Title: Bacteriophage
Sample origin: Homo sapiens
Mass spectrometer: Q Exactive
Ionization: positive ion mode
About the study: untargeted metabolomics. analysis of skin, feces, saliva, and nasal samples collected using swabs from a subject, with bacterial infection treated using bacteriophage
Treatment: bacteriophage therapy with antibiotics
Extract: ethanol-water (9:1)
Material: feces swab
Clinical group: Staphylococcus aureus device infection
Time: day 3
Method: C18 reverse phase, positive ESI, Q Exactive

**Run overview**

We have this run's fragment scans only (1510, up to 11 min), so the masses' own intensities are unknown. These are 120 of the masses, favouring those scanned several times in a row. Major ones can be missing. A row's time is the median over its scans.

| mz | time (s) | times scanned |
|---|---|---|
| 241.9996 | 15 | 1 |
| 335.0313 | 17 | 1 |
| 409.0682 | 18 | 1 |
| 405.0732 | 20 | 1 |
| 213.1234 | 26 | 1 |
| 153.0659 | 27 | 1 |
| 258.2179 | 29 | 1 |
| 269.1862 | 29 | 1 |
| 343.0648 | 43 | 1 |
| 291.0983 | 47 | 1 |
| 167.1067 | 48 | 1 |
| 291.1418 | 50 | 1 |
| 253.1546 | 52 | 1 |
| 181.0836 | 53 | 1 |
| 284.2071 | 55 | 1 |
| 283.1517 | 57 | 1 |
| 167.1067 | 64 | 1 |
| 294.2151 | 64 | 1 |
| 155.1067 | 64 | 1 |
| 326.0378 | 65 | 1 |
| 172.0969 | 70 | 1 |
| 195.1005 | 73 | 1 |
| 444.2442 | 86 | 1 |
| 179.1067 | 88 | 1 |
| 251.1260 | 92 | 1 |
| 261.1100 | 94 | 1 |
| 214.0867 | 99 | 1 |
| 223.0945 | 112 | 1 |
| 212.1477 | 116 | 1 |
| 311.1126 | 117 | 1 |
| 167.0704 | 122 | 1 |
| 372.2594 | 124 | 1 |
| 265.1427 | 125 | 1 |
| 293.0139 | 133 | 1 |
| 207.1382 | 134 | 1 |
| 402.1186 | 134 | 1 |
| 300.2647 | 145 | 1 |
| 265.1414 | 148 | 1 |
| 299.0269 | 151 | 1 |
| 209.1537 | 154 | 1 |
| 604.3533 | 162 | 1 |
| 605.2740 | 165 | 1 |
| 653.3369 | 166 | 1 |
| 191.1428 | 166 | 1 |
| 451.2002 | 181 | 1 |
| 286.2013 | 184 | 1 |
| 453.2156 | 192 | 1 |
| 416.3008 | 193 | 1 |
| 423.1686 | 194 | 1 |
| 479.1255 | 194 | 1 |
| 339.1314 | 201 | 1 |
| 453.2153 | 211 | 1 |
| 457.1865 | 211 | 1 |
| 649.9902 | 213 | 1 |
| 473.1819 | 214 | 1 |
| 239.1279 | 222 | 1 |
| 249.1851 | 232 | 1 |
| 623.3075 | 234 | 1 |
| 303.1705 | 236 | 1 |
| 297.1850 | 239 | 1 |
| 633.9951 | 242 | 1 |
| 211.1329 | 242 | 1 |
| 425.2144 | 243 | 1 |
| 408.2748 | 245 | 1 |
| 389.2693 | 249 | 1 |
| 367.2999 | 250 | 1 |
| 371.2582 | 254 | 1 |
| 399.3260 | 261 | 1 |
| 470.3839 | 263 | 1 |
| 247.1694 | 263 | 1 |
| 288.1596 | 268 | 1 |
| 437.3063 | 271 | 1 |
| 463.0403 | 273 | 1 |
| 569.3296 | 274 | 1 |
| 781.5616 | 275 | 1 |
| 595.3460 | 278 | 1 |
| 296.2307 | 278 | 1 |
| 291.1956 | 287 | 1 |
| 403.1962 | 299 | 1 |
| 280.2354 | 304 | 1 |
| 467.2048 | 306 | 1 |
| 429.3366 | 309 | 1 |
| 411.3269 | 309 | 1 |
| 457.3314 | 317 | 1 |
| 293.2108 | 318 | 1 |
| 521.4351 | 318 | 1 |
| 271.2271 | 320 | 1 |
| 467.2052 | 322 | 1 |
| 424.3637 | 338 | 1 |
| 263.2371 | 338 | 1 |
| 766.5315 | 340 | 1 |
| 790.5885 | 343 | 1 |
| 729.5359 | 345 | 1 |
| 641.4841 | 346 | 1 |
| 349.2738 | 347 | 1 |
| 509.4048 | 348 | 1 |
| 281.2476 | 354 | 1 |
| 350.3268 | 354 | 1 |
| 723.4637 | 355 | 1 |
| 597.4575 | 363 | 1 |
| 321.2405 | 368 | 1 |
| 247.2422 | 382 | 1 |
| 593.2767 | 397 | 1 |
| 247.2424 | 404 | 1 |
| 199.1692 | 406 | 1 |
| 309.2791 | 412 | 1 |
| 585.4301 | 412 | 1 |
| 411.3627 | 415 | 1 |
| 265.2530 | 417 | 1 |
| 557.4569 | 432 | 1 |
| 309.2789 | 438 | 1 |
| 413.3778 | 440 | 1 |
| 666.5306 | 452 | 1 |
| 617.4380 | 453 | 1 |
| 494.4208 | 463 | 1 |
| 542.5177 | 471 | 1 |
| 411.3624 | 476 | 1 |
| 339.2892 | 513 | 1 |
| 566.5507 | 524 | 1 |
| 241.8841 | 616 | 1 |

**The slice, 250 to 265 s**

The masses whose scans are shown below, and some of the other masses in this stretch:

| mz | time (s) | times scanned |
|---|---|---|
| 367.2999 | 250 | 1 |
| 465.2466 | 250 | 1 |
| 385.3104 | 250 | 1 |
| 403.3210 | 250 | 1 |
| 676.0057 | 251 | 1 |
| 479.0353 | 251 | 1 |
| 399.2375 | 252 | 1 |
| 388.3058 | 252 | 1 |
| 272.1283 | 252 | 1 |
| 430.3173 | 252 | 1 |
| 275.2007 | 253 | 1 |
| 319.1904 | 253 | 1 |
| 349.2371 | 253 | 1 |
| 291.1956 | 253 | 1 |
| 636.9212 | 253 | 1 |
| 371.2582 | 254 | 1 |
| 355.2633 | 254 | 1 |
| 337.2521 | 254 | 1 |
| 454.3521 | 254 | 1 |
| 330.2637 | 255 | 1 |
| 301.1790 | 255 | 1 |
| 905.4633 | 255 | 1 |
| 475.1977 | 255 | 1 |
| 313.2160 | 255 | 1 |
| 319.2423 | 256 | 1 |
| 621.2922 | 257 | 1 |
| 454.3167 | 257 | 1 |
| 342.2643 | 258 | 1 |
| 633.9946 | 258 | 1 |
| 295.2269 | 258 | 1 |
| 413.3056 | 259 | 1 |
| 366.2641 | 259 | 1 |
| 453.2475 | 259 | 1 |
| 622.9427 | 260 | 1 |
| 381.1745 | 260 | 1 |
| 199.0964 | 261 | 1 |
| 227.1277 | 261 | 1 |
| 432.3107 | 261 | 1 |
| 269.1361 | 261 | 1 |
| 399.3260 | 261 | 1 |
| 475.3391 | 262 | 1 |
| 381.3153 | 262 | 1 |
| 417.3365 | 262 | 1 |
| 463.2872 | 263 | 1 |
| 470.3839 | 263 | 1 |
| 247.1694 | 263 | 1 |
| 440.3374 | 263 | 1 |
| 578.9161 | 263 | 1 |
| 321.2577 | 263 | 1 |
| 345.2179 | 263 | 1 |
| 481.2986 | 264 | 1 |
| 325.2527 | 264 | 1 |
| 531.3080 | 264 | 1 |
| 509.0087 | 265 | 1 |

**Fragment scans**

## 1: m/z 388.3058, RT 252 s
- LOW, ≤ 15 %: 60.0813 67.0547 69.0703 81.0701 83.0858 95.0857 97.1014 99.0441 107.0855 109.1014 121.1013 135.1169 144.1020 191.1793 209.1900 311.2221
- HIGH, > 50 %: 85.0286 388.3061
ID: [M+H]+ of CAR 14:0;O, C21H41NO5 (rule-based lipid annotation).
Peaks:
  60.0813 = C3H10N+
  85.0286 = C4H5O2+
  209.1900 = C14H25O+
  311.2221 = C18H31O4+
  388.3061 = C21H42NO5+ precursor

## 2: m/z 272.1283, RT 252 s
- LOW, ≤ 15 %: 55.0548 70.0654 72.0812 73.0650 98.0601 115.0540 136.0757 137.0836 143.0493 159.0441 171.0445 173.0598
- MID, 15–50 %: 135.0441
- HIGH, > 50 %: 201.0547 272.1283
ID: C16H17NO3, [M+H]+: Piperyline or an isomer (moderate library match). O=C(C=CC=Cc1ccc2c(c1)OCO2)N1CCCC1.
Peaks:
  98.0601 = C5H8NO+
  115.0540 = C9H7+
  135.0441 = C8H7O2+
  136.0757 = C8H10NO+
  143.0493 = C10H7O+
  159.0441 = C10H7O2+
  171.0445 = C11H7O2+
  173.0598 = C11H9O2+ (loss of C5H9NO)
  201.0547 = C12H9O3+ (loss of C4H9N)
  272.1283 = C16H18NO3+ precursor

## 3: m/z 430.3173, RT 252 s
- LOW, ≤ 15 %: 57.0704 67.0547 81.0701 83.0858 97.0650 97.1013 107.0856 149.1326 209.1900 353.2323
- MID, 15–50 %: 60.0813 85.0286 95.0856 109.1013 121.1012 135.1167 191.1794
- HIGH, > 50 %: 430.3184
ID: Lipid: CAR 16:1;O2 (C23H43NO6, [M+H]+).
Peaks:
  57.0704 = C4H9+
  60.0813 = C3H10N+
  67.0547 = C5H7+
  81.0701 = C6H9+
  83.0858 = C6H11+
  85.0286 = C4H5O2+
  95.0856 = C7H11+
  97.0650 = C6H9O+
  97.1013 = C7H13+
  107.0856 = C8H11+
  109.1013 = C8H13+
  121.1012 = C9H13+
  135.1167 = C10H15+
  149.1326 = C11H17+
  191.1794 = C14H23+
  209.1900 = C14H25O+
  353.2323 = C20H33O5+
  430.3184 = C23H44NO6+ precursor

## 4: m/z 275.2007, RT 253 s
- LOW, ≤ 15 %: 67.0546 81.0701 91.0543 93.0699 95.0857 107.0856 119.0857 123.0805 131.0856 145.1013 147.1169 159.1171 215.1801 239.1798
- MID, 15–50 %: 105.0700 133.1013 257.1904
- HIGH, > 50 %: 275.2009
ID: Ion formula C18H27O2+; adduct and structure open. Likely class: Fatty Acyls.
Peaks:
  67.0546 = C5H7+
  81.0701 = C6H9+
  91.0543 = C7H7+
  93.0699 = C7H9+
  95.0857 = C7H11+
  105.0700 = C8H9+
  107.0856 = C8H11+
  119.0857 = C9H11+
  123.0805 = C8H11O+
  131.0856 = C10H11+
  133.1013 = C10H13+
  145.1013 = C11H13+
  147.1169 = C11H15+
  159.1171 = C12H15+
  215.1801 = C16H23+ (loss of C2H4O2)
  239.1798 = C18H23+ (loss of 2 H2O)
  257.1904 = C18H25O+ (loss of H2O)
  275.2009 = C18H27O2+ precursor

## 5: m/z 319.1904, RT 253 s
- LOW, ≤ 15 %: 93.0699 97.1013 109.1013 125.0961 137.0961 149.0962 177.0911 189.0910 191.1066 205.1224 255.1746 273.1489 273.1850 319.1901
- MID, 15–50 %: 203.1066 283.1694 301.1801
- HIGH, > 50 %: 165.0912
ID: Ion formula C19H27O4+; adduct and structure open.
Peaks:
  93.0699 = C7H9+
  97.1013 = C7H13+
  109.1013 = C8H13+
  125.0961 = C8H13O+
  137.0961 = C9H13O+
  149.0962 = C10H13O+
  165.0912 = C10H13O2+
  177.0911 = C11H13O2+
  189.0910 = C12H13O2+
  191.1066 = C12H15O2+
  203.1066 = C13H15O2+
  205.1224 = C13H17O2+
  255.1746 = C18H23O+ (loss of CH2O2 + H2O)
  273.1489 = C17H21O3+ (loss of C2H6O)
  273.1850 = C18H25O2+ (loss of CH2O2)
  283.1694 = C19H23O2+ (loss of 2 H2O)
  301.1801 = C19H25O3+ (loss of H2O)
  319.1901 = C19H27O4+ precursor

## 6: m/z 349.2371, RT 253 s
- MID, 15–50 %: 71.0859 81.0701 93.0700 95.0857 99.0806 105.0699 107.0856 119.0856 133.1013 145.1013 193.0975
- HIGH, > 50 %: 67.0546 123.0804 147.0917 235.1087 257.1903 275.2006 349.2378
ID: Tentative composition C21H33O4+.
Peaks:
  67.0546 = C5H7+
  71.0859 = C5H11+
  81.0701 = C6H9+
  93.0700 = C7H9+
  95.0857 = C7H11+
  99.0806 = C6H11O+
  105.0699 = C8H9+
  107.0856 = C8H11+
  119.0856 = C9H11+
  123.0804 = C8H11O+
  133.1013 = C10H13+
  145.1013 = C11H13+
  257.1903 = C18H25O+ (loss of C3H8O3)
  275.2006 = C18H27O2+ (loss of C3H6O2)
  349.2378 = C21H33O4+ precursor

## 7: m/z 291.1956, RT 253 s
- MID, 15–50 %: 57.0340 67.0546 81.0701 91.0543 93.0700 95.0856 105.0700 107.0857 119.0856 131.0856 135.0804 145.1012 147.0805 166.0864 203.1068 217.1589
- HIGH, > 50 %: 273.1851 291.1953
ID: Ion formula C18H27O3+; adduct and structure open.
Peaks:
  57.0340 = C3H5O+
  67.0546 = C5H7+
  81.0701 = C6H9+
  91.0543 = C7H7+
  93.0700 = C7H9+
  95.0856 = C7H11+
  105.0700 = C8H9+
  107.0857 = C8H11+
  119.0856 = C9H11+
  131.0856 = C10H11+
  135.0804 = C9H11O+
  145.1012 = C11H13+
  147.0805 = C10H11O+
  203.1068 = C13H15O2+ (loss of C5H12O)
  217.1589 = C15H21O+ (loss of C3H6O2)
  273.1851 = C18H25O2+ (loss of H2O)
  291.1953 = C18H27O3+ precursor

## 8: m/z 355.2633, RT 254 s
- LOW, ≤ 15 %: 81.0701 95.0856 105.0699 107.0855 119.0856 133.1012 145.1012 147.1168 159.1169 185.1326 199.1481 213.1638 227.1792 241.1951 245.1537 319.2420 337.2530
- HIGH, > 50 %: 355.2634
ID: Ion formula C24H35O2+; adduct and structure open.
Peaks:
  81.0701 = C6H9+
  95.0856 = C7H11+
  105.0699 = C8H9+
  107.0855 = C8H11+
  119.0856 = C9H11+
  133.1012 = C10H13+
  145.1012 = C11H13+
  147.1168 = C11H15+
  159.1169 = C12H15+
  185.1326 = C14H17+
  199.1481 = C15H19+
  213.1638 = C16H21+
  227.1792 = C17H23+
  241.1951 = C18H25+
  245.1537 = C16H21O2+
  319.2420 = C24H31+ (loss of 2 H2O)
  337.2530 = C24H33O+ (loss of H2O)
  355.2634 = C24H35O2+ precursor

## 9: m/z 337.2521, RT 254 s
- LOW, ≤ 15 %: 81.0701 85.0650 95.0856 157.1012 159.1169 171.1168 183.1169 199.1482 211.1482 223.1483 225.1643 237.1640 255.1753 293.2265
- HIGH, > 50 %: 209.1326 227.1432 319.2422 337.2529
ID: Tentative composition C24H33O+.
Peaks:
  85.0650 = C5H9O+
  157.1012 = C12H13+
  171.1168 = C13H15+
  183.1169 = C14H15+
  199.1482 = C15H19+
  209.1326 = C16H17+
  211.1482 = C16H19+
  223.1483 = C17H19+
  225.1643 = C17H21+
  227.1432 = C16H19O+
  237.1640 = C18H21+
  293.2265 = C22H29+ (loss of C2H4O)
  319.2422 = C24H31+ (loss of H2O)
  337.2529 = C24H33O+ precursor

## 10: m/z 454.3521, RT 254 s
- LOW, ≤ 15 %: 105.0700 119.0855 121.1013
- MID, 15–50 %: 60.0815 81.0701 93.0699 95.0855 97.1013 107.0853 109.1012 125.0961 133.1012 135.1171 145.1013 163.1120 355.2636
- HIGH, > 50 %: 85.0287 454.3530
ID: [M+H]+ of CAR 19:2;O, C26H47NO5 (rule-based lipid annotation).
Peaks:
  60.0815 = C3H10N+
  81.0701 = C6H9+
  85.0287 = C4H5O2+
  93.0699 = C7H9+
  95.0855 = C7H11+
  97.1013 = C7H13+
  105.0700 = C8H9+
  107.0853 = C8H11+
  109.1012 = C8H13+
  119.0855 = C9H11+
  121.1013 = C9H13+
  125.0961 = C8H13O+
  133.1012 = C10H13+
  135.1171 = C10H15+
  145.1013 = C11H13+
  163.1120 = C11H15O+
  355.2636 = C24H35O2+
  454.3530 = C26H48NO5+ precursor

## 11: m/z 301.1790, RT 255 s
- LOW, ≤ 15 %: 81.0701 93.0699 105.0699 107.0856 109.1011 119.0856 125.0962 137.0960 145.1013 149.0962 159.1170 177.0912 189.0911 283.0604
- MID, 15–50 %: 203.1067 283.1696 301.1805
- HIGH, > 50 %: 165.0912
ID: Ion formula C19H25O3+; adduct and structure open.
Peaks:
  81.0701 = C6H9+
  93.0699 = C7H9+
  105.0699 = C8H9+
  107.0856 = C8H11+
  109.1011 = C8H13+
  119.0856 = C9H11+
  125.0962 = C8H13O+
  137.0960 = C9H13O+
  145.1013 = C11H13+
  149.0962 = C10H13O+
  159.1170 = C12H15+
  165.0912 = C10H13O2+
  177.0912 = C11H13O2+
  189.0911 = C12H13O2+
  203.1067 = C13H15O2+ (loss of C6H10O)
  283.1696 = C19H23O2+ (loss of H2O)
  301.1805 = C19H25O3+ precursor

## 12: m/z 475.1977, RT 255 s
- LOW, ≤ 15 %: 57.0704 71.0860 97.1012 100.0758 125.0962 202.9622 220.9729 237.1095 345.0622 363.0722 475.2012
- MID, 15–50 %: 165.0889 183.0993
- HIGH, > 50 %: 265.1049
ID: Likely formula C20H36O9S ([M+Na]+, ion C20H36NaO9S+). Likely class: Fatty Acyls.
Peaks:
  165.0889 = C8H14NaO2+
  183.0993 = C8H16NaO3+
  202.9622 = C4H4NaO6S+
  265.1049 = C12H18NaO5+
  345.0622 = C12H18NaO8S+
  363.0722 = C12H20NaO9S+
  475.2012 = C20H36NaO9S+ precursor

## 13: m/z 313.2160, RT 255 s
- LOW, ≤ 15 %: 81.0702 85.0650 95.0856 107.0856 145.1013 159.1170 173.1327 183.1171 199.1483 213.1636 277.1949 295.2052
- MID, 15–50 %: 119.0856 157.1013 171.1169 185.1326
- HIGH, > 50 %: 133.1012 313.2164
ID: Tentative composition C21H29O2+.
Peaks:
  81.0702 = C6H9+
  85.0650 = C5H9O+
  95.0856 = C7H11+
  107.0856 = C8H11+
  119.0856 = C9H11+
  133.1012 = C10H13+
  145.1013 = C11H13+
  157.1013 = C12H13+
  159.1170 = C12H15+
  171.1169 = C13H15+
  173.1327 = C13H17+
  183.1171 = C14H15+
  185.1326 = C14H17+
  199.1483 = C15H19+
  213.1636 = C16H21+
  277.1949 = C21H25+ (loss of 2 H2O)
  295.2052 = C21H27O+ (loss of H2O)
  313.2164 = C21H29O2+ precursor

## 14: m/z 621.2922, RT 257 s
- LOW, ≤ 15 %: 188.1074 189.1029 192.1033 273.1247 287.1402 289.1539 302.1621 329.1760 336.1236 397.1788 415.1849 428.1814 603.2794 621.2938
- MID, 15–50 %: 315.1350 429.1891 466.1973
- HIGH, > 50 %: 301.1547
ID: Likely formula C33H40N4O8 ([M+H]+, ion C33H41N4O8+).
Peaks:
  188.1074 = C12H14NO+
  189.1029 = C11H13N2O+
  287.1402 = C16H19N2O3+
  289.1539 = C16H21N2O3+
  301.1547 = C17H21N2O3+
  315.1350 = C17H19N2O4+
  336.1236 = C20H18NO4+
  428.1814 = C22H26N3O6+
  429.1891 = C22H27N3O6+•
  466.1973 = C25H28N3O6+
  621.2938 = C33H41N4O8+ precursor

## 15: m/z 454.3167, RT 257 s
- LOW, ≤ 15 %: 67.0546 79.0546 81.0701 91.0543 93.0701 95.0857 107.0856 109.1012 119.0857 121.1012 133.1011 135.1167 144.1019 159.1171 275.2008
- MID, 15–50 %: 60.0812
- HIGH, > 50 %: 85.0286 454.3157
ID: [M+H]+ of CAR 18:3;O2, C25H43NO6 (rule-based lipid annotation).
Peaks:
  60.0812 = C3H10N+
  67.0546 = C5H7+
  79.0546 = C6H7+
  81.0701 = C6H9+
  85.0286 = C4H5O2+
  91.0543 = C7H7+
  93.0701 = C7H9+
  95.0857 = C7H11+
  107.0856 = C8H11+
  109.1012 = C8H13+
  119.0857 = C9H11+
  121.1012 = C9H13+
  133.1011 = C10H13+
  135.1167 = C10H15+
  144.1019 = C7H14NO2+
  159.1171 = C12H15+
  275.2008 = C18H27O2+
  454.3157 = C25H44NO6+ precursor

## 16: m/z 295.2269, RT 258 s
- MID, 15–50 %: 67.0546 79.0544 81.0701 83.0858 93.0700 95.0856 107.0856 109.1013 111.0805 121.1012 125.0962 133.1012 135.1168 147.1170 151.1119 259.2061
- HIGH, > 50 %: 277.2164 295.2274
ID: Ion formula C18H31O3+; adduct and structure open.
Peaks:
  67.0546 = C5H7+
  79.0544 = C6H7+
  81.0701 = C6H9+
  83.0858 = C6H11+
  93.0700 = C7H9+
  95.0856 = C7H11+
  107.0856 = C8H11+
  109.1013 = C8H13+
  111.0805 = C7H11O+
  121.1012 = C9H13+
  125.0962 = C8H13O+
  133.1012 = C10H13+
  135.1168 = C10H15+
  147.1170 = C11H15+
  151.1119 = C10H15O+
  259.2061 = C18H27O+ (loss of 2 H2O)
  277.2164 = C18H29O2+ (loss of H2O)
  295.2274 = C18H31O3+ precursor

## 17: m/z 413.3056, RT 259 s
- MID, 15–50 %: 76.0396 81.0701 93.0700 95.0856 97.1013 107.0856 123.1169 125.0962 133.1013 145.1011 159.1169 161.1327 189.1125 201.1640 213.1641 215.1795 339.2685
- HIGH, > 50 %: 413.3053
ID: Ion formula C27H41O3+; adduct and structure open.
Peaks:
  81.0701 = C6H9+
  93.0700 = C7H9+
  95.0856 = C7H11+
  97.1013 = C7H13+
  107.0856 = C8H11+
  123.1169 = C9H15+
  125.0962 = C8H13O+
  133.1013 = C10H13+
  145.1011 = C11H13+
  159.1169 = C12H15+
  161.1327 = C12H17+
  201.1640 = C15H21+
  213.1641 = C16H21+
  215.1795 = C16H23+
  339.2685 = C24H35O+ (loss of C3H6O2)
  413.3053 = C27H41O3+ precursor

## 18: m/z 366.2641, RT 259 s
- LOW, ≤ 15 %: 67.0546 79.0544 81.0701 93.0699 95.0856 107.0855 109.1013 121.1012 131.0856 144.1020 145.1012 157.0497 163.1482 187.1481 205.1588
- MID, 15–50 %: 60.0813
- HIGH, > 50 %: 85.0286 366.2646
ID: Lipid: CAR 14:3 (C21H35NO4, [M+H]+).
Peaks:
  60.0813 = C3H10N+
  67.0546 = C5H7+
  81.0701 = C6H9+
  85.0286 = C4H5O2+
  93.0699 = C7H9+
  95.0856 = C7H11+
  107.0855 = C8H11+
  109.1013 = C8H13+
  121.1012 = C9H13+
  144.1020 = C7H14NO2+
  157.0497 = C7H9O4+
  163.1482 = C12H19+
  187.1481 = C14H19+
  366.2646 = C21H36NO4+ precursor

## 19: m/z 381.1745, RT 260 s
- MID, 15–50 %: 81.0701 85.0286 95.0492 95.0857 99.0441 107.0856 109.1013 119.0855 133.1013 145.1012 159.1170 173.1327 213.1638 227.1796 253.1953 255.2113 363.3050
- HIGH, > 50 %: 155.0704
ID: Fragments with one fitting formula: 173.1327 C13H17+, 159.1170 C12H15+, 155.0704 C8H11O3+, 145.1012 C11H13+, 133.1013 C10H13+, 119.0855 C9H11+, 109.1013 C8H13+, 107.0856 C8H11+, 99.0441 C5H7O2+, 95.0857 C7H11+, 95.0492 C6H7O+, 85.0286 C4H5O2+, 81.0701 C6H9+.

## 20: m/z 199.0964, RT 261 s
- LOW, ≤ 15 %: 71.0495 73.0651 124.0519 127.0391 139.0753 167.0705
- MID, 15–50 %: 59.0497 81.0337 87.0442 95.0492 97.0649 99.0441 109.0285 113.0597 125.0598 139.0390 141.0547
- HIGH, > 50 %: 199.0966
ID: Likely formula C10H14O4 ([M+H]+, ion C10H15O4+).
Structure candidates for C10H14O4 [M+H]+, most likely first:
  2-[5-(methoxymethyl)furan-2-yl]-1,3-dioxane, COCc1ccc(C2OCCCO2)o1 (23%)
  none of these (77%)
Peaks:
  59.0497 = C3H7O+
  71.0495 = C4H7O+
  73.0651 = C4H9O+
  81.0337 = C5H5O+
  87.0442 = C4H7O2+
  95.0492 = C6H7O+
  97.0649 = C6H9O+
  99.0441 = C5H7O2+
  109.0285 = C6H5O2+ (loss of C4H10O2)
  113.0597 = C6H9O2+ (loss of C4H6O2)
  124.0519 = C7H8O2+•
  125.0598 = C7H9O2+ (loss of C3H6O2)
  127.0391 = C6H7O3+ (loss of C4H8O)
  139.0390 = C7H7O3+ (loss of C3H8O)
  139.0753 = C8H11O2+ (loss of C2H4O2)
  141.0547 = C7H9O3+ (loss of C3H6O)
  167.0705 = C9H11O3+ (loss of CH4O)
  199.0966 = C10H15O4+ precursor

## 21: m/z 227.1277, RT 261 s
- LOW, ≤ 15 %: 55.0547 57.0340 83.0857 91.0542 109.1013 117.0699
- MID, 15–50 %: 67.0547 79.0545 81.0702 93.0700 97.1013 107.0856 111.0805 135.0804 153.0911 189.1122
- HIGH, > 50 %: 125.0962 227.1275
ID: Ion formula C12H19O4+; adduct and structure open.
Peaks:
  55.0547 = C4H7+
  57.0340 = C3H5O+
  67.0547 = C5H7+
  79.0545 = C6H7+
  81.0702 = C6H9+
  83.0857 = C6H11+
  91.0542 = C7H7+
  93.0700 = C7H9+
  97.1013 = C7H13+
  107.0856 = C8H11+
  109.1013 = C8H13+
  111.0805 = C7H11O+
  117.0699 = C9H9+
  125.0962 = C8H13O+
  135.0804 = C9H11O+ (loss of C3H8O3)
  153.0911 = C9H13O2+ (loss of C3H6O2)
  189.1122 = C9H17O4+ (loss of C3H2)
  227.1275 = C12H19O4+ precursor

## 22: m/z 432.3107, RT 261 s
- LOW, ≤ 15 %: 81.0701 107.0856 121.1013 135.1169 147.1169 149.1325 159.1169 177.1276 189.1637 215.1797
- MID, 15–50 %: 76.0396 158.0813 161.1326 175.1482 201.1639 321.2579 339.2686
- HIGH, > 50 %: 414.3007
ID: Neutral formula C26H43NO5 ([M+H-H2O]+); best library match Glycoursodeoxycholic acid, SMILES CC(CCC(=O)NCC(=O)O)C1CCC2C3C(O)CC4CC(O)CCC4(C)C3CCC12C.
Peaks:
  76.0396 = C2H6NO2+
  81.0701 = C6H9+
  107.0856 = C8H11+
  121.1013 = C9H13+
  135.1169 = C10H15+
  147.1169 = C11H15+
  149.1325 = C11H17+
  158.0813 = C7H12NO3+ from *C(C)CCC(=O)NCC(=O)O
  159.1169 = C12H15+
  161.1326 = C12H17+
  175.1482 = C13H19+
  177.1276 = C12H17O+
  189.1637 = C14H21+
  201.1639 = C15H21+
  215.1797 = C16H23+
  321.2579 = C24H33+
  339.2686 = C24H35O+ (loss of C2H7NO3)
  414.3007 = C26H40NO3+ (loss of H2O)

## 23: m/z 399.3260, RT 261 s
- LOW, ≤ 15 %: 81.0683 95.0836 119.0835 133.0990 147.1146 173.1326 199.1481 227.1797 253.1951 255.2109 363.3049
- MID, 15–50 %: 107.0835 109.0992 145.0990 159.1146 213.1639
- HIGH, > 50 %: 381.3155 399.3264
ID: Tentative composition C27H43O2+. The call may need more than this one scan.
Structure candidates, most likely first:
  3-hydroxy-5-cholestenoic acid, CC(CCCC(C)C1CCC2C3CC=C4CC(O)CCC4(C)C3CCC12C)C(=O)O as [M+H-H2O]+ (6%)
  3beta,7beta-Dihydroxy-5beta-cholestan-26-oic acid, CC(CCCC(C)C1CCC2C3C(O)CC4CC(O)CCC4(C)C3CCC12C)C(=O)O as [M+H-2H2O]+ (4%)
  none of these (90%)
Peaks:
  173.1326 = C13H17+
  199.1481 = C15H19+
  213.1639 = C16H21+
  227.1797 = C17H23+
  253.1951 = C19H25+
  255.2109 = C19H27+
  363.3049 = C27H39+ (loss of 2 H2O)
  381.3155 = C27H41O+ (loss of H2O)
  399.3264 = C27H43O2+ precursor

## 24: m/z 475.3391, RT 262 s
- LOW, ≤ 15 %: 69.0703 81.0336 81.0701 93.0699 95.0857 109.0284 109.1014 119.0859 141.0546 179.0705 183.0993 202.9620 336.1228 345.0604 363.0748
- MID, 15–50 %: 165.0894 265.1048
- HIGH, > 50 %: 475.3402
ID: Likely formula C27H48O5 ([M+Na]+, ion C27H48NaO5+). Likely class: Steroids and steroid derivatives. This ion alone may not settle the call.
Peaks:
  69.0703 = C5H9+
  81.0336 = C5H5O+
  81.0701 = C6H9+
  93.0699 = C7H9+
  95.0857 = C7H11+
  109.0284 = C6H5O2+
  109.1014 = C8H13+
  119.0859 = C9H11+
  141.0546 = C7H9O3+
  165.0894 = C8H14NaO2+
  179.0705 = C10H11O3+
  183.0993 = C8H16NaO3+
  265.1048 = C12H18NaO5+
  475.3402 = C27H48NaO5+ precursor

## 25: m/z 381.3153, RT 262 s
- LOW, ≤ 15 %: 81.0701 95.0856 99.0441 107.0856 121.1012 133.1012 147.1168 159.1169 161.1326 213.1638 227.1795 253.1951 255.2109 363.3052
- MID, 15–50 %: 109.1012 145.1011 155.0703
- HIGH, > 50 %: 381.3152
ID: Ion formula C27H41O+; adduct and structure open. Possibly formed in the source.
Peaks:
  81.0701 = C6H9+
  95.0856 = C7H11+
  107.0856 = C8H11+
  109.1012 = C8H13+
  121.1012 = C9H13+
  133.1012 = C10H13+
  145.1011 = C11H13+
  147.1168 = C11H15+
  159.1169 = C12H15+
  161.1326 = C12H17+
  213.1638 = C16H21+
  227.1795 = C17H23+
  253.1951 = C19H25+
  255.2109 = C19H27+
  363.3052 = C27H39+ (loss of H2O)
  381.3152 = C27H41O+ precursor

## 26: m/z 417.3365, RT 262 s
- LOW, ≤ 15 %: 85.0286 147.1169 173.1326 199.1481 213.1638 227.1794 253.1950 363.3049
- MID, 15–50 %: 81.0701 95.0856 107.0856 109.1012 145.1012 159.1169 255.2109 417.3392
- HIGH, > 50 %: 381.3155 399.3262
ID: Ion formula C27H45O3+; adduct and structure open.
Peaks:
  81.0701 = C6H9+
  85.0286 = C4H5O2+
  95.0856 = C7H11+
  107.0856 = C8H11+
  109.1012 = C8H13+
  145.1012 = C11H13+
  147.1169 = C11H15+
  159.1169 = C12H15+
  173.1326 = C13H17+
  199.1481 = C15H19+
  213.1638 = C16H21+
  227.1794 = C17H23+
  255.2109 = C19H27+
  363.3049 = C27H39+ (loss of 3 H2O)
  381.3155 = C27H41O+ (loss of 2 H2O)
  399.3262 = C27H43O2+ (loss of H2O)
  417.3392 = C27H45O3+ precursor

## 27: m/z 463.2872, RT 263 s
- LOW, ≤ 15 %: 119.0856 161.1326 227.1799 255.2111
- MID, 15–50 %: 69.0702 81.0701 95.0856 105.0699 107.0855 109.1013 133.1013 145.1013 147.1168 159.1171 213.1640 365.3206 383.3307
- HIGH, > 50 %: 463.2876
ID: Likely formula C27H46O6S ([M+H-2H2O]+, ion C27H43O4S+).
Peaks:
  69.0702 = C5H9+
  81.0701 = C6H9+
  95.0856 = C7H11+
  105.0699 = C8H9+
  107.0855 = C8H11+
  109.1013 = C8H13+
  119.0856 = C9H11+
  133.1013 = C10H13+
  145.1013 = C11H13+
  147.1168 = C11H15+
  159.1171 = C12H15+
  161.1326 = C12H17+
  213.1640 = C16H21+
  227.1799 = C17H23+
  255.2111 = C19H27+
  365.3206 = C27H41+ (loss of H2O4S)
  383.3307 = C27H43O+ (loss of SO3)
  463.2876 = C27H43O4S+ precursor

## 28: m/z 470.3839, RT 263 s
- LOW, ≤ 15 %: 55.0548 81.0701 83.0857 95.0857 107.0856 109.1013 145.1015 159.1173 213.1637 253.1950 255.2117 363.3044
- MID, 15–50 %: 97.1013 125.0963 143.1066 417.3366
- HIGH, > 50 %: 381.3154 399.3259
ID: Elutes with scan 24, and together they fit one molecule, C27H48O5, as [M+Na]+ there and [M+NH4]+ here. So this ion is probably C27H52NO5+.
Structure candidates for C27H48O5 [M+NH4]+, most likely first:
  5beta-Bufol, CC(CCCC(C)(O)CO)C1CCC2C3C(O)CC4CC(O)CCC4(C)C3CC(O)C12C (14%)
  5b-Cholestane-3a,7a,12a,24,25-pentol, CC(CCC(O)C(C)(C)O)C1CCC2C3C(O)CC4CC(O)CCC4(C)C3CC(O)C12C (8%)
  5b-Cholestane-3a,7a,12a,23R,25-pentol, CC(CC(O)CC(C)(C)O)C1CCC2C3C(O)CC4CC(O)CCC4(C)C3CC(O)C12C (5%)
  5beta-cholestane-3alpha,7alpha,12alpha,24,26-pentol, CC(CO)C(O)CCC(C)C1CCC2C3C(O)CC4CC(O)CCC4(C)C3CC(O)C12C (4%)
  none of these (69%)
Peaks:
  55.0548 = C4H7+
  81.0701 = C6H9+
  83.0857 = C6H11+
  95.0857 = C7H11+
  97.1013 = C7H13+
  107.0856 = C8H11+
  109.1013 = C8H13+
  125.0963 = C8H13O+
  143.1066 = C8H15O2+
  145.1015 = C11H13+
  159.1173 = C12H15+
  213.1637 = C16H21+
  253.1950 = C19H25+
  255.2117 = C19H27+
  381.3154 = C27H41O+
  399.3259 = C27H43O2+
  417.3366 = C27H45O3+ (loss of 2 H2O + NH3)

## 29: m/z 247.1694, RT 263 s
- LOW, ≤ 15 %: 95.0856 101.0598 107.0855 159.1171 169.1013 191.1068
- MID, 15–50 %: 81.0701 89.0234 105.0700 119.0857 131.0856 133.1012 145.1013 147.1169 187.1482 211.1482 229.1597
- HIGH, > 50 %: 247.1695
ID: Ion formula C16H23O2+; adduct and structure open.
Peaks:
  81.0701 = C6H9+
  95.0856 = C7H11+
  101.0598 = C5H9O2+
  105.0700 = C8H9+
  107.0855 = C8H11+
  119.0857 = C9H11+
  131.0856 = C10H11+
  133.1012 = C10H13+
  145.1013 = C11H13+
  147.1169 = C11H15+
  159.1171 = C12H15+ (loss of C4H8O2)
  169.1013 = C13H13+
  187.1482 = C14H19+ (loss of C2H4O2)
  191.1068 = C12H15O2+ (loss of C4H8)
  211.1482 = C16H19+ (loss of 2 H2O)
  229.1597 = C16H21O+ (loss of H2O)
  247.1695 = C16H23O2+ precursor

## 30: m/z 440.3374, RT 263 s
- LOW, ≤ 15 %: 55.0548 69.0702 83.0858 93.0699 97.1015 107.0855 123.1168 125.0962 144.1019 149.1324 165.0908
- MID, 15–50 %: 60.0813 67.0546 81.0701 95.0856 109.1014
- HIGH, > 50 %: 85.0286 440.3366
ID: Lipid: CAR 18:2;O (C25H45NO5, [M+H]+).
Peaks:
  55.0548 = C4H7+
  60.0813 = C3H10N+
  67.0546 = C5H7+
  69.0702 = C5H9+
  81.0701 = C6H9+
  83.0858 = C6H11+
  85.0286 = C4H5O2+
  93.0699 = C7H9+
  95.0856 = C7H11+
  97.1015 = C7H13+
  107.0855 = C8H11+
  109.1014 = C8H13+
  123.1168 = C9H15+
  125.0962 = C8H13O+
  144.1019 = C7H14NO2+
  149.1324 = C11H17+
  165.0908 = C10H13O2+
  440.3366 = C25H46NO5+ precursor

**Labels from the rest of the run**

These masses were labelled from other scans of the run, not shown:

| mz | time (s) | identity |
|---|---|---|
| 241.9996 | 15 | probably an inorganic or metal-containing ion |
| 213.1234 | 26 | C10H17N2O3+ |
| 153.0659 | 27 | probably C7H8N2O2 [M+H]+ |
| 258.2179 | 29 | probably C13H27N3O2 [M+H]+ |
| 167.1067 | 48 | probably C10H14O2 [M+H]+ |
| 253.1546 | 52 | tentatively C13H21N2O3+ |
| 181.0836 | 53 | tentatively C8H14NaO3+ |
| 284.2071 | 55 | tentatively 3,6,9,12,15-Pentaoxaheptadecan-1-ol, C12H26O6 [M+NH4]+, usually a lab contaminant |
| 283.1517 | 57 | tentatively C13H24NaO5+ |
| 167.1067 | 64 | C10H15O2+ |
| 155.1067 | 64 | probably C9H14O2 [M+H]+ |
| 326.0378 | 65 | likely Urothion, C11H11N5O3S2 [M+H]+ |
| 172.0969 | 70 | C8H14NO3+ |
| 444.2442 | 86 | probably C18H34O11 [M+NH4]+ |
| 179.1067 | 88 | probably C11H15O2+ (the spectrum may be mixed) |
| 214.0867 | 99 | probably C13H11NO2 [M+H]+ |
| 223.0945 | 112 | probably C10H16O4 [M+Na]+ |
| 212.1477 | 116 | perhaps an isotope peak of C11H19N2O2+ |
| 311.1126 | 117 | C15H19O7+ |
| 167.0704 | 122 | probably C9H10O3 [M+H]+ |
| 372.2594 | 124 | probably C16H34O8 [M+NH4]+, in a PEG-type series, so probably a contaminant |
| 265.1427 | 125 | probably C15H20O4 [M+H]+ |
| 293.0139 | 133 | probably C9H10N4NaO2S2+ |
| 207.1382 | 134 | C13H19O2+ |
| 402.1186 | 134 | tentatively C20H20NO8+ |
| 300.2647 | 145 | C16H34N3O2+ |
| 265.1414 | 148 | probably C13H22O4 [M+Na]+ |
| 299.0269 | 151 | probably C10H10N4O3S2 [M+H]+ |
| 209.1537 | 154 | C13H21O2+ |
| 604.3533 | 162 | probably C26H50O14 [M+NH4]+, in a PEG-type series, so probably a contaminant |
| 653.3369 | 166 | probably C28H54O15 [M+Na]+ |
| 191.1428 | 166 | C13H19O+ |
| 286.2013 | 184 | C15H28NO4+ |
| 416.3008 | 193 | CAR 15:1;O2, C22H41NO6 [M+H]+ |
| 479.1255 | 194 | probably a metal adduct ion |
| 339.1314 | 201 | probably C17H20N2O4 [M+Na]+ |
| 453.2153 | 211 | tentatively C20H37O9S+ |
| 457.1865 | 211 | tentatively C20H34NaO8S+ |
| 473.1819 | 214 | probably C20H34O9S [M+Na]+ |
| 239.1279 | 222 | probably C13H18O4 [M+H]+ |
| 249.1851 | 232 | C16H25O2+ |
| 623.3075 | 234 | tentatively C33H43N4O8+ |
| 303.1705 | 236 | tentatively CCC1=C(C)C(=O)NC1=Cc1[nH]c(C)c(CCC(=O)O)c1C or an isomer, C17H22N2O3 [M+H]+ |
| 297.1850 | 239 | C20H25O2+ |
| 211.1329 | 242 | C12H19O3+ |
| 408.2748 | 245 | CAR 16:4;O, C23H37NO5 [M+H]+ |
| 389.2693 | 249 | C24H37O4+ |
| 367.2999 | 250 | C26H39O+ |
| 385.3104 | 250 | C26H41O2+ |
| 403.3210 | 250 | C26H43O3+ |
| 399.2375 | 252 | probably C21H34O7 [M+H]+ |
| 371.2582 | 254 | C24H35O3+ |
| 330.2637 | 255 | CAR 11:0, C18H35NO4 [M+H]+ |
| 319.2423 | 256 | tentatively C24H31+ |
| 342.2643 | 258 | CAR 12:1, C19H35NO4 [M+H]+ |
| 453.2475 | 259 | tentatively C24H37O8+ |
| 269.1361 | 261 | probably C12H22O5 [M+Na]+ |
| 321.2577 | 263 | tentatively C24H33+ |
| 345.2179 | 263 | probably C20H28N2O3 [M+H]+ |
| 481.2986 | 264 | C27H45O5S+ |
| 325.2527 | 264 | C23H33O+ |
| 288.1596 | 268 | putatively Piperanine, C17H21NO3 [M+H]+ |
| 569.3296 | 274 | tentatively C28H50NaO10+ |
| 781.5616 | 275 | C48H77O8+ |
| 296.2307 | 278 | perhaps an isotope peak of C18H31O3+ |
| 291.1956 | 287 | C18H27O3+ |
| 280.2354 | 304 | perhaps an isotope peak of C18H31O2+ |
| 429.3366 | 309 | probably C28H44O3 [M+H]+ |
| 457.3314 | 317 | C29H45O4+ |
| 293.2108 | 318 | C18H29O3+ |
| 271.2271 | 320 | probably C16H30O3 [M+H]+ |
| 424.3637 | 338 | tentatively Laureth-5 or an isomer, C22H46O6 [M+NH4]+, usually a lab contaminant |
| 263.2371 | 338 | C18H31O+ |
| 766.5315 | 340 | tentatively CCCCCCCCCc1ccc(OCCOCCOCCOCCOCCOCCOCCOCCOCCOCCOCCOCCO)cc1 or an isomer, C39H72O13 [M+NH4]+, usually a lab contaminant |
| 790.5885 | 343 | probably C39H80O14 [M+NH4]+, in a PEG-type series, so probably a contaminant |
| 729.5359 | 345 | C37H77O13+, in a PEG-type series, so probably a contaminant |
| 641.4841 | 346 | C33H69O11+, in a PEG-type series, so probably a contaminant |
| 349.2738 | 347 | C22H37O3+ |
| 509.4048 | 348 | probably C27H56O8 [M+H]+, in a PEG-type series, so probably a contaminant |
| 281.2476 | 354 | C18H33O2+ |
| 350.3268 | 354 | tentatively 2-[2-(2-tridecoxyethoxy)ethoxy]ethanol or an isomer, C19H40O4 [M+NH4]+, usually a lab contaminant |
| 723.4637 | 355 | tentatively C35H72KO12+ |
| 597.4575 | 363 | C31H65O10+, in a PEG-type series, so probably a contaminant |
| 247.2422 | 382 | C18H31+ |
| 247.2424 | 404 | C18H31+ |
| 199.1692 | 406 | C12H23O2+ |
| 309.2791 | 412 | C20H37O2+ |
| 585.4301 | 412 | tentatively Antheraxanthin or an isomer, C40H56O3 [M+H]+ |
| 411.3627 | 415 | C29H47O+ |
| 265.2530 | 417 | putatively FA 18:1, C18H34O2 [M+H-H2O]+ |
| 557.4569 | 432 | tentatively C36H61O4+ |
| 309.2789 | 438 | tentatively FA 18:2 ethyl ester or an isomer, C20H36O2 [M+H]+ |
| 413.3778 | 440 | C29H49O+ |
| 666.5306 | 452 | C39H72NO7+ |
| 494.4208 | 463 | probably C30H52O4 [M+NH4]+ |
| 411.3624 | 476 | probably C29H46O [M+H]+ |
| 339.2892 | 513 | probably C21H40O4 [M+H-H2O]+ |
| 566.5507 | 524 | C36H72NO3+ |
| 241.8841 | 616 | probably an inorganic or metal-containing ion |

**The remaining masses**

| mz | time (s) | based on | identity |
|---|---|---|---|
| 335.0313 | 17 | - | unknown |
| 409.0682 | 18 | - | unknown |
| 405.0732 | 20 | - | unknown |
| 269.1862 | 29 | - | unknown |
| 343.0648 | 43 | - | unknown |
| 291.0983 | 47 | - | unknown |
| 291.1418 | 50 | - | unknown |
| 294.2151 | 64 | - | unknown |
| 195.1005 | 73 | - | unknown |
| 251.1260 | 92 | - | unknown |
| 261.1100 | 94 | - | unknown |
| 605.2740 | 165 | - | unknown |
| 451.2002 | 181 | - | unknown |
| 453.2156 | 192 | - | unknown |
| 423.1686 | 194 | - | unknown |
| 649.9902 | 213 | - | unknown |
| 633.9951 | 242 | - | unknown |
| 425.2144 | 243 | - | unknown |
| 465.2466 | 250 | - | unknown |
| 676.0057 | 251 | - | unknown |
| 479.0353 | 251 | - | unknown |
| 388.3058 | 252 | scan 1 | CAR 14:0;O, C21H41NO5 [M+H]+ |
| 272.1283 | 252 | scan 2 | tentatively Piperyline or an isomer, C16H17NO3 [M+H]+ |
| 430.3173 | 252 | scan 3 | CAR 16:1;O2, C23H43NO6 [M+H]+ |
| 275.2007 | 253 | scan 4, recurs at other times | C18H27O2+ (perhaps background, or a peak's tail) |
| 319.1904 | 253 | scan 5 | C19H27O4+ |
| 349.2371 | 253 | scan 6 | tentatively C21H33O4+ |
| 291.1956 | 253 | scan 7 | C18H27O3+ |
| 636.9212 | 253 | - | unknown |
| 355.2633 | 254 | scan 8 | C24H35O2+ |
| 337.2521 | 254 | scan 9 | tentatively C24H33O+ |
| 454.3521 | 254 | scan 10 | CAR 19:2;O, C26H47NO5 [M+H]+ |
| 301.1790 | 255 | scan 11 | C19H25O3+ |
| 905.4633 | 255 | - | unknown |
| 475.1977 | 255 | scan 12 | probably C20H36O9S [M+Na]+ |
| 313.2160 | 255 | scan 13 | tentatively C21H29O2+ |
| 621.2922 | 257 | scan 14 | probably C33H40N4O8 [M+H]+ |
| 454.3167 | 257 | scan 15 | CAR 18:3;O2, C25H43NO6 [M+H]+ |
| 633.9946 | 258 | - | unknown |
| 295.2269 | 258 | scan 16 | C18H31O3+ |
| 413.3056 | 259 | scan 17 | C27H41O3+ |
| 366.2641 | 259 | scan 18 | CAR 14:3, C21H35NO4 [M+H]+ |
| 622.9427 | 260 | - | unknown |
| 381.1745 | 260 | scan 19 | unknown |
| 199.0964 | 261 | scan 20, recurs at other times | probably C10H14O4 [M+H]+ (perhaps background, or a peak's tail) |
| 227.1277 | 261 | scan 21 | C12H19O4+ |
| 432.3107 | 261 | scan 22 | putatively Glycoursodeoxycholic acid, C26H43NO5 [M+H-H2O]+ |
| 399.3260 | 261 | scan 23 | tentatively C27H43O2+ |
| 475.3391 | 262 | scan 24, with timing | probably [M+Na]+ of the molecule that gives 470.3839 (C27H48O5) |
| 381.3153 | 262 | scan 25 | C27H41O+ |
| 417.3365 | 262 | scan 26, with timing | probably [M+H-2H2O]+ of the molecule that gives 470.3839 (C27H48O5) |
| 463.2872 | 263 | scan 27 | probably C27H46O6S [M+H-2H2O]+ |
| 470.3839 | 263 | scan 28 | probably C27H48O5 [M+NH4]+ |
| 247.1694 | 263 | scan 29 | C16H23O2+ |
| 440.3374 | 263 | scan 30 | CAR 18:2;O, C25H45NO5 [M+H]+ |
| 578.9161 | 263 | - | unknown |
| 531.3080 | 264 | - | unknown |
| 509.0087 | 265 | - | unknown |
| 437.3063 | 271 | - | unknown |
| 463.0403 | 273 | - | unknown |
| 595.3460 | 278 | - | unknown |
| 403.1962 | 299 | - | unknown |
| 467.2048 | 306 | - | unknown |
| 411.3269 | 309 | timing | probably [M+H-H2O]+ of the molecule that gives 429.3366 (C28H44O3) |
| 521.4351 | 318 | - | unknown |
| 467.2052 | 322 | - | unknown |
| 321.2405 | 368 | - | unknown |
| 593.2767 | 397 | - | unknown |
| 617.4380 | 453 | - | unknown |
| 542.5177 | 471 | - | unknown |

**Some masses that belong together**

- At 263 s, 3 masses probably come from one molecule, C27H48O5: 470.3839 [M+NH4]+, 475.3391 [M+Na]+ and 417.3365 [M+H-2H2O]+.
- At 309 s, 2 masses probably come from one molecule, C28H44O3: 429.3366 [M+H]+ and 411.3269 [M+H-H2O]+.